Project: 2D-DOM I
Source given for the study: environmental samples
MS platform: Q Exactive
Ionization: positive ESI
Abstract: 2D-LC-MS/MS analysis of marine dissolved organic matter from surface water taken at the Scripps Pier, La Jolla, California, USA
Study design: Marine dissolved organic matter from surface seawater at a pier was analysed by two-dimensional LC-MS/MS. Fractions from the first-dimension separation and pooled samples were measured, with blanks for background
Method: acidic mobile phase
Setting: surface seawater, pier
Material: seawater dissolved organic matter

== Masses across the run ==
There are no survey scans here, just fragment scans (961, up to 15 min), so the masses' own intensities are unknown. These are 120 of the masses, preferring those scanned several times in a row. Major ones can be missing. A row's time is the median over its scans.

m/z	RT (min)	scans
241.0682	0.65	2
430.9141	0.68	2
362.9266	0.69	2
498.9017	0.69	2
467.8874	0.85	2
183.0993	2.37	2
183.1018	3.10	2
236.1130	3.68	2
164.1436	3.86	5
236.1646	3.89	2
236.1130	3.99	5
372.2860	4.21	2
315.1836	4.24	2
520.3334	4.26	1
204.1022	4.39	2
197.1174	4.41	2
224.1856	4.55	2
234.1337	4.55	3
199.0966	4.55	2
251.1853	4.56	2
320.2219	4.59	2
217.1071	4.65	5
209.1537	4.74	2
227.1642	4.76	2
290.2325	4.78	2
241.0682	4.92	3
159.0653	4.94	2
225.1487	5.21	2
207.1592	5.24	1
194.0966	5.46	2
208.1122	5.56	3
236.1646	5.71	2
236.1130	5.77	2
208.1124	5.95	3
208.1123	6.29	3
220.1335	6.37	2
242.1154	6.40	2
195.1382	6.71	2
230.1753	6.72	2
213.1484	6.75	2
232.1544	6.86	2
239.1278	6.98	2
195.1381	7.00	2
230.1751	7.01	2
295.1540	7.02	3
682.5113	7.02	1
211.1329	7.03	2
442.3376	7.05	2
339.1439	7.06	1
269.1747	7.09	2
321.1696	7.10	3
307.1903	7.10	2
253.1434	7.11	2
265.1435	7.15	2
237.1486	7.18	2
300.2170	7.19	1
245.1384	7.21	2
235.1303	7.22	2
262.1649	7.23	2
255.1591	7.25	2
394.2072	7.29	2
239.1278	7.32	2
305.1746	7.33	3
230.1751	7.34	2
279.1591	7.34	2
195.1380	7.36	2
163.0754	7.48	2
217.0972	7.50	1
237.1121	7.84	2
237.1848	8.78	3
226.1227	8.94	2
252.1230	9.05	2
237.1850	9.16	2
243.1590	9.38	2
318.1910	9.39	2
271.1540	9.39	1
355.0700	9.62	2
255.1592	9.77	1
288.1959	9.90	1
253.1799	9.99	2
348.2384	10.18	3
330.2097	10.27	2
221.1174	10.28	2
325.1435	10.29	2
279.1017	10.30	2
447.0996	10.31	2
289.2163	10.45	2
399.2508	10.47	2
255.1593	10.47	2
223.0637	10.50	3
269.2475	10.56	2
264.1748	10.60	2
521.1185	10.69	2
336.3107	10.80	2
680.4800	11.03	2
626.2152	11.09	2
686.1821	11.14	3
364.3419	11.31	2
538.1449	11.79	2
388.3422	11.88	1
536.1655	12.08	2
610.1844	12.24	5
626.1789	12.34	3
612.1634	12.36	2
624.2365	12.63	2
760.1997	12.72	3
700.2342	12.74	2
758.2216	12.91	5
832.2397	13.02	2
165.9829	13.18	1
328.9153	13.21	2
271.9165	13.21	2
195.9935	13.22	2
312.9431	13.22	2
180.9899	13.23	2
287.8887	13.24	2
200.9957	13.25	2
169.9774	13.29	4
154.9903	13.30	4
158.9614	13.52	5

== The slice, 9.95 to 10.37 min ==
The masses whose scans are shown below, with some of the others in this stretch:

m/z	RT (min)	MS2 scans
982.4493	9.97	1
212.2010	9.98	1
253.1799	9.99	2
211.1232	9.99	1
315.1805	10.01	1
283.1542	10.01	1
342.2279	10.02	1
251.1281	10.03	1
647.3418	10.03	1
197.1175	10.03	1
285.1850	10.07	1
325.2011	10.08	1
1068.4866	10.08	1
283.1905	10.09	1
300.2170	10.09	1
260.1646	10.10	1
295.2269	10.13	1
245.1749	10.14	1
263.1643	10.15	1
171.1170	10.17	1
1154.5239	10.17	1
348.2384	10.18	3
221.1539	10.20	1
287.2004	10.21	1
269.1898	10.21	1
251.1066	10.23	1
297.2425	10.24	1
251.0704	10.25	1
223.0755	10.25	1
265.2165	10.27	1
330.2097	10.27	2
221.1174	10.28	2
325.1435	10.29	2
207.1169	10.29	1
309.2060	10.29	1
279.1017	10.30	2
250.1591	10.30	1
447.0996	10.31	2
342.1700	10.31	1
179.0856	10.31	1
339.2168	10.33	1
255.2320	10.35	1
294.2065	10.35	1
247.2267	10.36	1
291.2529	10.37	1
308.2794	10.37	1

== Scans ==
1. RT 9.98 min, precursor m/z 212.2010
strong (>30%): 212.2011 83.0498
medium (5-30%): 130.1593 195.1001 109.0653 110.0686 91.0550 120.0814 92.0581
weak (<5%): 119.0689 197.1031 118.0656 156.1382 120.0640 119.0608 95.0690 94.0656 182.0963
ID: Ion C13H26NO+, likely [M+H]+ of C13H25NO; structure open. Class: Fatty Acyls.
Fragment ions: m/z 212.2011 precursor; m/z 156.1382 C9H18NO+ (C4H8 lost); m/z 130.1593 C8H20N+ (C5H6O lost); m/z 109.0653 C7H9O+; m/z 91.0550 C7H7+; m/z 83.0498 C5H7O+
Possible structures for C13H25NO [M+H]+ (probability): CCCCCCCCNC(=O)C=C(C)C (in silico), p=19%; N,N-dibutyl-3-methylbut-2-enamide, CCCCN(CCCC)C(=O)C=C(C)C, p=3%; none of these, p=78%

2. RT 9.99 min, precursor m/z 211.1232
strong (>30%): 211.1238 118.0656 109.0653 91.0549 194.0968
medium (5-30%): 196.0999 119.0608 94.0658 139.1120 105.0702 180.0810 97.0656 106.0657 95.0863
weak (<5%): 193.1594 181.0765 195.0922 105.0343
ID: Ion C14H15N2+, likely [M+H]+ of C14H14N2; structure open.
Fragment ions: m/z 211.1238 precursor; m/z 196.0999 C13H12N2+•; m/z 195.0922 C13H11N2+ (CH4 lost); m/z 194.0968 C14H12N+ (NH3 lost); m/z 181.0765 C12H9N2+ (C2H6 lost); m/z 180.0810 C13H10N+ (CH5N lost); m/z 119.0608 C7H7N2+ (C7H8 lost); m/z 118.0656 C8H8N+ (C6H7N lost); m/z 106.0657 C7H8N+; m/z 105.0702 C8H9+; m/z 95.0863 C7H11+; m/z 94.0658 C6H8N+; m/z 91.0549 C7H7+

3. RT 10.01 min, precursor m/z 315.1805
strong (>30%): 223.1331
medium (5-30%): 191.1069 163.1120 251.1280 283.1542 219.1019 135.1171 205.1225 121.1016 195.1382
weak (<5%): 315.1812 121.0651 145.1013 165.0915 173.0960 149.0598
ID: Ion C16H27O6+, likely [M+H]+ of C16H26O6; structure open.
Fragment ions: m/z 315.1812 precursor; m/z 283.1542 C15H23O5+ (CH4O lost); m/z 251.1280 C14H19O4+; m/z 223.1331 C13H19O3+ (C3H8O3 lost); m/z 219.1019 C13H15O3+; m/z 205.1225 C13H17O2+; m/z 195.1382 C12H19O2+; m/z 163.1120 C11H15O+; m/z 135.1171 C10H15+; m/z 121.1016 C9H13+

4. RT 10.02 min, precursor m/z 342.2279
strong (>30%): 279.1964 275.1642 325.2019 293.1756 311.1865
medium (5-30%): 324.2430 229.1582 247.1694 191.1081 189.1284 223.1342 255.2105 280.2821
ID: Ion C18H32NO5+, likely [M+NH4]+ of C18H28O5; structure open.
Fragment ions: m/z 325.2019 C18H29O5+ (NH3 lost); m/z 311.1865 C17H27O5+ (CH5N lost); m/z 293.1756 C17H25O4+; m/z 279.1964 C17H27O3+ (CH5NO2 lost); m/z 275.1642 C17H23O3+; m/z 247.1694 C16H23O2+; m/z 229.1582 C16H21O+; m/z 223.1342 C13H19O3+

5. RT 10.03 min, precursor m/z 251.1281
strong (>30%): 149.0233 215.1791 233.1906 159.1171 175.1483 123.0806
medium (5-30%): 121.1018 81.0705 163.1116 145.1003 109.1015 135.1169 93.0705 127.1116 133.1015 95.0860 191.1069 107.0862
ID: Ion C14H19O4+, likely [M+H]+ of C14H18O4; structure open.
Fragment ions: m/z 191.1069 C12H15O2+ (C2H4O2 lost); m/z 163.1116 C11H15O+ (C3H4O3 lost); m/z 159.1171 C12H15+ (C2H4O4 lost); m/z 149.0233 C8H5O3+; m/z 135.1169 C10H15+; m/z 133.1015 C10H13+; m/z 127.1116 C8H15O+; m/z 123.0806 C8H11O+; m/z 121.1018 C9H13+; m/z 109.1015 C8H13+; m/z 107.0862 C8H11+; m/z 95.0860 C7H11+; m/z 93.0705 C7H9+; m/z 81.0705 C6H9+

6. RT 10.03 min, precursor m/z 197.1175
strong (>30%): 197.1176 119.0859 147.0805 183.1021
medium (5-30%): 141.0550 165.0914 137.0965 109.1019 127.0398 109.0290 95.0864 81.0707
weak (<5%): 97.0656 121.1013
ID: Composition C11H17O3+; not identified further.
Fragment ions: m/z 197.1176 precursor; m/z 183.1021 C10H15O3+ (CH2 lost); m/z 165.0914 C10H13O2+ (CH4O lost); m/z 147.0805 C10H11O+; m/z 141.0550 C7H9O3+ (C4H8 lost); m/z 137.0965 C9H13O+ (C2H4O2 lost); m/z 127.0398 C6H7O3+ (C5H10 lost); m/z 121.1013 C9H13+ (C2H4O3 lost); m/z 119.0859 C9H11+ (C2H6O3 lost); m/z 109.1019 C8H13+ (C3H4O3 lost); m/z 109.0290 C6H5O2+ (C5H12O lost); m/z 97.0656 C6H9O+; m/z 95.0864 C7H11+; m/z 81.0707 C6H9+

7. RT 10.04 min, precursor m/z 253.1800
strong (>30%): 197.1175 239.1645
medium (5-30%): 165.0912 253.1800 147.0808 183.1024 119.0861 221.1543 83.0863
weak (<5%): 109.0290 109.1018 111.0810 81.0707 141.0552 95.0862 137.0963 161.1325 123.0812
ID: Composition C15H25O3+; not identified further.
Fragment ions: m/z 253.1800 precursor; m/z 239.1645 C14H23O3+ (CH2 lost); m/z 221.1543 C14H21O2+ (CH4O lost); m/z 197.1175 C11H17O3+ (C4H8 lost); m/z 183.1024 C10H15O3+ (C5H10 lost); m/z 165.0912 C10H13O2+ (C5H12O lost); m/z 119.0861 C9H11+; m/z 109.1018 C8H13+; m/z 109.0290 C6H5O2+; m/z 83.0863 C6H11+

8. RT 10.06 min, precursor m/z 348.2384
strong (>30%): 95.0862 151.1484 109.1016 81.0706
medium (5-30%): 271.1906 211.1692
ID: Composition C17H34NO6+; not identified further.
Fragment ions: m/z 271.1906 C15H27O4+ (C2H7NO2 lost); m/z 211.1692 C13H23O2+; m/z 151.1484 C11H19+; m/z 109.1016 C8H13+; m/z 95.0862 C7H11+; m/z 81.0706 C6H9+

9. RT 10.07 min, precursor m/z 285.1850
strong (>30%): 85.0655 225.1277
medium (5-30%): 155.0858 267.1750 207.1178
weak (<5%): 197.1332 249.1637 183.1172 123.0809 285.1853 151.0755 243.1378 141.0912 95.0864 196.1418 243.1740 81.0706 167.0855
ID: Composition C19H25O2+; not identified further.
Fragment ions: m/z 285.1853 precursor; m/z 267.1750 C19H23O+ (H2O lost); m/z 225.1277 C16H17O+ (C3H8O lost); m/z 207.1178 C16H15+; m/z 197.1332 C15H17+ (C4H8O2 lost); m/z 155.0858 C12H11+; m/z 85.0655 C5H9O+

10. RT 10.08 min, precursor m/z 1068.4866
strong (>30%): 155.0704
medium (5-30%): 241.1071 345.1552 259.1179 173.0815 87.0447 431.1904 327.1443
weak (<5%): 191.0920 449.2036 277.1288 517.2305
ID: Ion C48H78NO25+, likely [M+NH4]+ of C48H74O25; structure open.
Fragment ions: m/z 431.1904 C20H31O10+; m/z 345.1552 C16H25O8+; m/z 327.1443 C16H23O7+; m/z 259.1179 C12H19O6+; m/z 241.1071 C12H17O5+; m/z 173.0815 C8H13O4+; m/z 155.0704 C8H11O3+; m/z 87.0447 C4H7O2+
Possible structures for C48H74O25 [M+NH4]+ (probability): CC(O)CC(=O)OC(C)CC(=O)OC(C)CC(=O)OC(C)CC(=O)OC(C)CC(=O)OC(C)CC(=O)OC(C)CC(=O)OC(C)CC(=O)OC(C)CC(=O)OC(C)CC(=O)OC(C)CC(=O)OC(C)CC(=O)O (in silico), p=21%; none of these, p=79%

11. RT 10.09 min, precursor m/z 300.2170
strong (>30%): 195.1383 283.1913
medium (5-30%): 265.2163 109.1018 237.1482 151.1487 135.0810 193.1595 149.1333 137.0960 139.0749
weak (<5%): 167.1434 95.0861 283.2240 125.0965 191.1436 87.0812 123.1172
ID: Composition C16H30NO4+; not identified further.
Fragment ions: m/z 283.1913 C16H27O4+ (NH3 lost); m/z 237.1482 C14H21O3+; m/z 195.1383 C12H19O2+; m/z 193.1595 C13H21O+; m/z 167.1434 C11H19O+; m/z 151.1487 C11H19+; m/z 149.1333 C11H17+; m/z 139.0749 C8H11O2+; m/z 137.0960 C9H13O+; m/z 135.0810 C9H11O+; m/z 109.1018 C8H13+

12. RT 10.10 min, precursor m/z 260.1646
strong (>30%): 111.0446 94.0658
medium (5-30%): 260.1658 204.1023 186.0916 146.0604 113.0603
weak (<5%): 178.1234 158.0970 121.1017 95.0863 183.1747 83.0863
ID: Composition C16H22NO2+; not identified further. Class: Benzene and substituted derivatives.
Fragment ions: m/z 260.1658 precursor; m/z 204.1023 C12H14NO2+ (C4H8 lost); m/z 186.0916 C12H12NO+ (C4H10O lost); m/z 178.1234 C11H16NO+ (C5H6O lost); m/z 158.0970 C11H12N+; m/z 146.0604 C9H8NO+; m/z 113.0603 C6H9O2+; m/z 111.0446 C6H7O2+; m/z 94.0658 C6H8N+

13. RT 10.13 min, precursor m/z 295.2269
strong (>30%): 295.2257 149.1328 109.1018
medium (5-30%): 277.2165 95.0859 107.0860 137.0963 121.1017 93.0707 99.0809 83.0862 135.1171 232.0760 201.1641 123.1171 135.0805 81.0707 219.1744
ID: Composition C18H31O3+; not identified further.
Fragment ions: m/z 295.2257 precursor; m/z 277.2165 C18H29O2+ (H2O lost); m/z 219.1744 C15H23O+ (C3H8O2 lost); m/z 201.1641 C15H21+; m/z 149.1328 C11H17+; m/z 137.0963 C9H13O+; m/z 135.1171 C10H15+; m/z 135.0805 C9H11O+; m/z 123.1171 C9H15+; m/z 121.1017 C9H13+; m/z 109.1018 C8H13+; m/z 107.0860 C8H11+; m/z 99.0809 C6H11O+; m/z 95.0859 C7H11+; m/z 93.0707 C7H9+; m/z 83.0862 C6H11+; m/z 81.0707 C6H9+

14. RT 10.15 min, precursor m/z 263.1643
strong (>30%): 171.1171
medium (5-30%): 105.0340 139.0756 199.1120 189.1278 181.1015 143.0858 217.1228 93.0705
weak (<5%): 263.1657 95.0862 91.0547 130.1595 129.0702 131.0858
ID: Composition C16H23O3+; not identified further.
Fragment ions: m/z 263.1657 precursor; m/z 217.1228 C14H17O2+ (C2H6O lost); m/z 199.1120 C14H15O+; m/z 189.1278 C13H17O+ (C3H6O2 lost); m/z 181.1015 C14H13+; m/z 171.1171 C13H15+ (C3H8O3 lost); m/z 143.0858 C11H11+; m/z 139.0756 C8H11O2+; m/z 105.0340 C7H5O+; m/z 93.0705 C7H9+

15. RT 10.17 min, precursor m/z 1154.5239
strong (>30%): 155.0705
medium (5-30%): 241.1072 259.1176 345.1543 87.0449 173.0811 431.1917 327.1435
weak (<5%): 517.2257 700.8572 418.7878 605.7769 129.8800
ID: Ion C52H84NO27+, likely [M+NH4]+ of C52H80O27; structure open.
Fragment ions: m/z 431.1917 C20H31O10+; m/z 345.1543 C16H25O8+; m/z 327.1435 C16H23O7+; m/z 259.1176 C12H19O6+; m/z 241.1072 C12H17O5+; m/z 173.0811 C8H13O4+; m/z 155.0705 C8H11O3+; m/z 87.0449 C4H7O2+
Possible structures for C52H80O27 [M+NH4]+ (probability): CC(O)CC(=O)OC(C)CC(=O)OC(C)CC(=O)OC(C)CC(=O)OC(C)CC(=O)OC(C)CC(=O)OC(C)CC(=O)OC(C)CC(=O)OC(C)CC(=O)OC(C)CC(=O)OC(C)CC(=O)OC(C)CC(=O)OC(C)CC(=O)O (in silico), p=19%; none of these, p=81%

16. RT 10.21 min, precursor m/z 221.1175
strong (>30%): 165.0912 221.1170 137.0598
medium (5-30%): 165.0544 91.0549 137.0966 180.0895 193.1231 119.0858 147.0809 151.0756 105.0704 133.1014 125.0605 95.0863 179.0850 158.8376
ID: Composition C13H17O3+; not identified further.
Fragment ions: m/z 221.1170 precursor; m/z 193.1231 C12H17O2+ (CO lost); m/z 165.0912 C10H13O2+ (C3H4O lost); m/z 165.0544 C9H9O3+ (C4H8 lost); m/z 151.0756 C9H11O2+ (C4H6O lost); m/z 147.0809 C10H11O+ (C3H6O2 lost); m/z 137.0966 C9H13O+ (C4H4O2 lost); m/z 137.0598 C8H9O2+ (C5H8O lost); m/z 133.1014 C10H13+ (C3H4O3 lost); m/z 125.0605 C7H9O2+ (C6H8O lost); m/z 119.0858 C9H11+; m/z 105.0704 C8H9+; m/z 95.0863 C7H11+; m/z 91.0549 C7H7+

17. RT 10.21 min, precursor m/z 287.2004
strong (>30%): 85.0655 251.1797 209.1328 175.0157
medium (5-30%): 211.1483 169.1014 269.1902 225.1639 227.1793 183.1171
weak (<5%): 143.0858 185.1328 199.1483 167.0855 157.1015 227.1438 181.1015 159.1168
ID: Composition C19H27O2+; not identified further.
Fragment ions: m/z 269.1902 C19H25O+ (H2O lost); m/z 251.1797 C19H23+ (2 H2O lost); m/z 227.1793 C17H23+ (C2H4O2 lost); m/z 225.1639 C17H21+ (C2H6O2 lost); m/z 211.1483 C16H19+ (C3H8O2 lost); m/z 209.1328 C16H17+; m/z 185.1328 C14H17+; m/z 183.1171 C14H15+; m/z 169.1014 C13H13+; m/z 143.0858 C11H11+; m/z 85.0655 C5H9O+

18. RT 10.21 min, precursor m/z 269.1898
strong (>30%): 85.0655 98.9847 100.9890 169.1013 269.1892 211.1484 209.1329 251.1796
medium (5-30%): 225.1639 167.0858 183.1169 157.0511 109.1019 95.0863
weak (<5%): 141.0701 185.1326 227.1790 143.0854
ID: Composition C19H25O+; not identified further. This scan alone may not settle the call.
Fragment ions: m/z 269.1892 precursor; m/z 251.1796 C19H23+ (H2O lost); m/z 227.1790 C17H23+ (C2H2O lost); m/z 225.1639 C17H21+ (C2H4O lost); m/z 211.1484 C16H19+ (C3H6O lost); m/z 209.1329 C16H17+ (C3H8O lost); m/z 185.1326 C14H17+ (C5H8O lost); m/z 183.1169 C14H15+ (C5H10O lost); m/z 169.1013 C13H13+; m/z 167.0858 C13H11+; m/z 143.0854 C11H11+; m/z 141.0701 C11H9+; m/z 109.1019 C8H13+; m/z 95.0863 C7H11+; m/z 85.0655 C5H9O+

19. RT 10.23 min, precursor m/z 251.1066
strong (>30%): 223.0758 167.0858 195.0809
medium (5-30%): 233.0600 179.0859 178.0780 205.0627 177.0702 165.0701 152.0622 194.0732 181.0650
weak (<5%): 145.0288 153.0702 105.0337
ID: Composition C17H15O2+; not identified further.
Fragment ions: m/z 223.0758 C15H11O2+ (C2H4 lost); m/z 195.0809 C14H11O+ (C3H4O lost); m/z 181.0650 C13H9O+ (C4H6O lost); m/z 179.0859 C14H11+ (C3H4O2 lost); m/z 178.0780 C14H10+•; m/z 177.0702 C14H9+ (C3H6O2 lost); m/z 167.0858 C13H11+ (C4H4O2 lost); m/z 165.0701 C13H9+ (C4H6O2 lost); m/z 145.0288 C9H5O2+

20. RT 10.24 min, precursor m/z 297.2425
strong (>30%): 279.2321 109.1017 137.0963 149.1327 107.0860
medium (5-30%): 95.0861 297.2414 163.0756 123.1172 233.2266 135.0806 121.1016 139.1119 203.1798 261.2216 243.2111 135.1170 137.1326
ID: Composition C18H33O3+; not identified further.
Fragment ions: m/z 297.2414 precursor; m/z 279.2321 C18H31O2+ (H2O lost); m/z 261.2216 C18H29O+ (2 H2O lost); m/z 243.2111 C18H27+ (3 H2O lost); m/z 233.2266 C17H29+ (CH2O2 + H2O lost); m/z 203.1798 C15H23+; m/z 149.1327 C11H17+; m/z 139.1119 C9H15O+; m/z 137.1326 C10H17+; m/z 137.0963 C9H13O+; m/z 135.1170 C10H15+; m/z 135.0806 C9H11O+; m/z 123.1172 C9H15+; m/z 121.1016 C9H13+; m/z 109.1017 C8H13+; m/z 107.0860 C8H11+; m/z 95.0861 C7H11+

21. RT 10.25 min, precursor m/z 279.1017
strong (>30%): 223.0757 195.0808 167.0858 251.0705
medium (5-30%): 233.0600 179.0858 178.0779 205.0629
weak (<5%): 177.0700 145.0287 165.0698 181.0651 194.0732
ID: Composition C18H15O3+; not identified further.
Fragment ions: m/z 251.0705 C16H11O3+ (C2H4 lost); m/z 233.0600 C16H9O2+ (C2H6O lost); m/z 223.0757 C15H11O2+ (C3H4O lost); m/z 195.0808 C14H11O+ (C4H4O2 lost); m/z 179.0858 C14H11+; m/z 167.0858 C13H11+

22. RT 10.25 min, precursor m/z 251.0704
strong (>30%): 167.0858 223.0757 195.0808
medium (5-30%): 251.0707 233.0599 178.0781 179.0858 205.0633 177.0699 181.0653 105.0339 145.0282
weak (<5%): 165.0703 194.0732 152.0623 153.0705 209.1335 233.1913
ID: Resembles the [M+H-H2O]+ spectrum of 2',5'-dihydroxychalcone (O=C(C=Cc1ccccc1)c1cc(O)ccc1O, m/z 223.0754); the precursor differs by +CO. 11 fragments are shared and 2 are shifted. That gives C16H11O3+. Treat the relationship as a lead only.
Fragment ions: m/z 251.0707 precursor; m/z 223.0757 C15H11O2+ (CO lost); m/z 195.0808 C14H11O+ (C2O2 lost); m/z 181.0653 C13H9O+ (C3H2O2 lost); m/z 179.0858 C14H11+ (C2O3 lost); m/z 178.0781 C14H10+•; m/z 177.0699 C14H9+ (C2H2O3 lost); m/z 167.0858 C13H11+ (C3O3 lost); m/z 165.0703 C13H9+ (C3H2O3 lost); m/z 153.0705 C12H9+ (C4H2O3 lost); m/z 145.0282 C9H5O2+; m/z 105.0339 C7H5O+

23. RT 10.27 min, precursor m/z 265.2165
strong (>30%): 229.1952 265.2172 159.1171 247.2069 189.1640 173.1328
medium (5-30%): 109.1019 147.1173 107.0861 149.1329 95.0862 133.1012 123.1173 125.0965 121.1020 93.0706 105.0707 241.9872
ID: Composition C17H29O2+; not identified further.
Fragment ions: m/z 265.2172 precursor; m/z 247.2069 C17H27O+ (H2O lost); m/z 229.1952 C17H25+ (2 H2O lost); m/z 189.1640 C14H21+ (C3H8O2 lost); m/z 149.1329 C11H17+; m/z 147.1173 C11H15+; m/z 133.1012 C10H13+; m/z 125.0965 C8H13O+; m/z 123.1173 C9H15+; m/z 121.1020 C9H13+; m/z 109.1019 C8H13+; m/z 107.0861 C8H11+; m/z 105.0707 C8H9+; m/z 95.0862 C7H11+; m/z 93.0706 C7H9+

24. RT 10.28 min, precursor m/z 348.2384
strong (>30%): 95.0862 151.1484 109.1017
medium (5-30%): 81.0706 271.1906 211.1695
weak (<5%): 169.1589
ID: Composition C17H34NO6+; not identified further.
Fragment ions: m/z 271.1906 C15H27O4+ (C2H7NO2 lost); m/z 211.1695 C13H23O2+; m/z 151.1484 C11H19+; m/z 109.1017 C8H13+; m/z 95.0862 C7H11+; m/z 81.0706 C6H9+

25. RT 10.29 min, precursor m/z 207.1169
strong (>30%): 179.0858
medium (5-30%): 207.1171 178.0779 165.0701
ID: Composition C16H15+; not identified further.
Fragment ions: m/z 207.1171 precursor; m/z 179.0858 C14H11+ (C2H4 lost); m/z 178.0779 C14H10+•; m/z 165.0701 C13H9+ (C3H6 lost)

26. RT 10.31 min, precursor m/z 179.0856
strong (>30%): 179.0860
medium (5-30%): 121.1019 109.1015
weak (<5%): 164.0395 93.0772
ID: Composition C14H11+; not identified further. This scan alone may not settle the call.

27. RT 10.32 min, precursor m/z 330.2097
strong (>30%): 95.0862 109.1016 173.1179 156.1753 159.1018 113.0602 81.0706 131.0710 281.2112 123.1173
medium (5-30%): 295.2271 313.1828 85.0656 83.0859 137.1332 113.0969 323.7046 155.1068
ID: Tentative composition C17H32NO3S+.
Fragment ions: m/z 313.1828 C17H29O3S+ (NH3 lost); m/z 281.2112 C17H29O3+ (H3NS lost); m/z 173.1179 C9H17O3+; m/z 159.1018 C8H15O3+; m/z 156.1753 C10H22N+; m/z 155.1068 C9H15O2+; m/z 137.1332 C10H17+; m/z 131.0710 C6H11O3+; m/z 123.1173 C9H15+; m/z 113.0969 C7H13O+; m/z 113.0602 C6H9O2+; m/z 109.1016 C8H13+; m/z 95.0862 C7H11+; m/z 85.0656 C5H9O+; m/z 83.0859 C6H11+; m/z 81.0706 C6H9+

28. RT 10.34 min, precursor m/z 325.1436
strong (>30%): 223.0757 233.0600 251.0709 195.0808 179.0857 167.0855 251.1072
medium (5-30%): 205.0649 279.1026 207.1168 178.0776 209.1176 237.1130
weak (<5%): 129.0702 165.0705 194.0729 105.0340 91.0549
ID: Composition C20H21O4+; not identified further.
Fragment ions: m/z 279.1026 C18H15O3+ (C2H6O lost); m/z 251.1072 C17H15O2+ (C3H6O2 lost); m/z 251.0709 C16H11O3+ (C4H10O lost); m/z 237.1130 C13H17O4+ (C7H4 lost); m/z 223.0757 C15H11O2+; m/z 209.1176 C12H17O3+; m/z 207.1168 C16H15+; m/z 205.0649 C15H9O+; m/z 195.0808 C14H11O+; m/z 179.0857 C14H11+; m/z 167.0855 C13H11+

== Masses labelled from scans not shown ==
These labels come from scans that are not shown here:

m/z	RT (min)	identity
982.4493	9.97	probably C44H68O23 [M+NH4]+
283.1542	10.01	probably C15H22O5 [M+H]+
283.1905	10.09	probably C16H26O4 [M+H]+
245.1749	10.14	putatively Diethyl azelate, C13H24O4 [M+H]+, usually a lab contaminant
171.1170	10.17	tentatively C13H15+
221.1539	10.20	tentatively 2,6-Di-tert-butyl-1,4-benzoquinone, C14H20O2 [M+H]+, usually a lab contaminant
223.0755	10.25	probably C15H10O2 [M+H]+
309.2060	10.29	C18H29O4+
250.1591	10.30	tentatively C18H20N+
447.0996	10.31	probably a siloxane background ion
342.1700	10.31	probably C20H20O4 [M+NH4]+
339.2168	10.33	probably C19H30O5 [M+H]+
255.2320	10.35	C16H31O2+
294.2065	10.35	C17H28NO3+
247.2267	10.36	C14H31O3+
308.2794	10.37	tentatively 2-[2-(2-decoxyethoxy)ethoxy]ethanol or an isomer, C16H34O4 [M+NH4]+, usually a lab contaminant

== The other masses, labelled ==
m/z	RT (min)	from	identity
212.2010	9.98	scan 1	probably C13H25NO [M+H]+
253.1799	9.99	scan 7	C15H25O3+
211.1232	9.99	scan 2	probably C14H14N2 [M+H]+
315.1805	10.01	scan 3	probably C16H26O6 [M+H]+
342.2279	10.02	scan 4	probably C18H28O5 [M+NH4]+
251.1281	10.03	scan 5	probably C14H18O4 [M+H]+
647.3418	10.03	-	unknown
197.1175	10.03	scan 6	C11H17O3+
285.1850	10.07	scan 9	C19H25O2+
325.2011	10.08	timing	probably [M+H]+ of the molecule that gives 342.2279 (C18H28O5)
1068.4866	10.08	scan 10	probably C48H74O25 [M+NH4]+
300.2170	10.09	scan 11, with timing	probably [M+NH4]+ of the molecule that gives 283.1905 (C16H26O4)
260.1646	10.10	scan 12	C16H22NO2+
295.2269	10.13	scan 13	C18H31O3+
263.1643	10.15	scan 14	C16H23O3+
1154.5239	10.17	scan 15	probably C52H80O27 [M+NH4]+
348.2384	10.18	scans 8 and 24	C17H34NO6+
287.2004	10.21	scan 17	C19H27O2+
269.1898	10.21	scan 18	probably C19H25O+
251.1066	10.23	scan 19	C17H15O2+
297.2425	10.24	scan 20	C18H33O3+
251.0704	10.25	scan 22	C16H11O3+
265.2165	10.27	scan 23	C17H29O2+
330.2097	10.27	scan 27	tentatively C17H32NO3S+
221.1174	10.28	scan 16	C13H17O3+
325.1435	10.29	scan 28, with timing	probably [M+H]+ of the molecule that gives 342.1700 (C20H20O4)
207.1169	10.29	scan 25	C16H15+
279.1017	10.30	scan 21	C18H15O3+
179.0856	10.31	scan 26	probably C14H11+
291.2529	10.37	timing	probably [M+H]+ of the molecule that gives 308.2794 (tentatively 2-[2-(2-decoxyethoxy)ethoxy]ethanol or an isomer), usually a lab contaminant

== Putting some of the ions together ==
- At 10.02 min, 2 masses probably come from one molecule, C18H28O5: 342.2279 [M+NH4]+ and 325.2011 [M+H]+.
- At 10.09 min, 2 masses probably come from one molecule, C16H26O4: 283.1905 [M+H]+ and 300.2170 [M+NH4]+.
- At 10.31 min, 2 masses probably come from one molecule, C20H20O4: 342.1700 [M+NH4]+ and 325.1435 [M+H]+.
- At 10.37 min, 2 masses probably come from one molecule, tentatively 2-[2-(2-decoxyethoxy)ethoxy]ethanol or an isomer (C16H34O4), usually a lab contaminant: 308.2794 [M+NH4]+ and 291.2529 [M+H]+.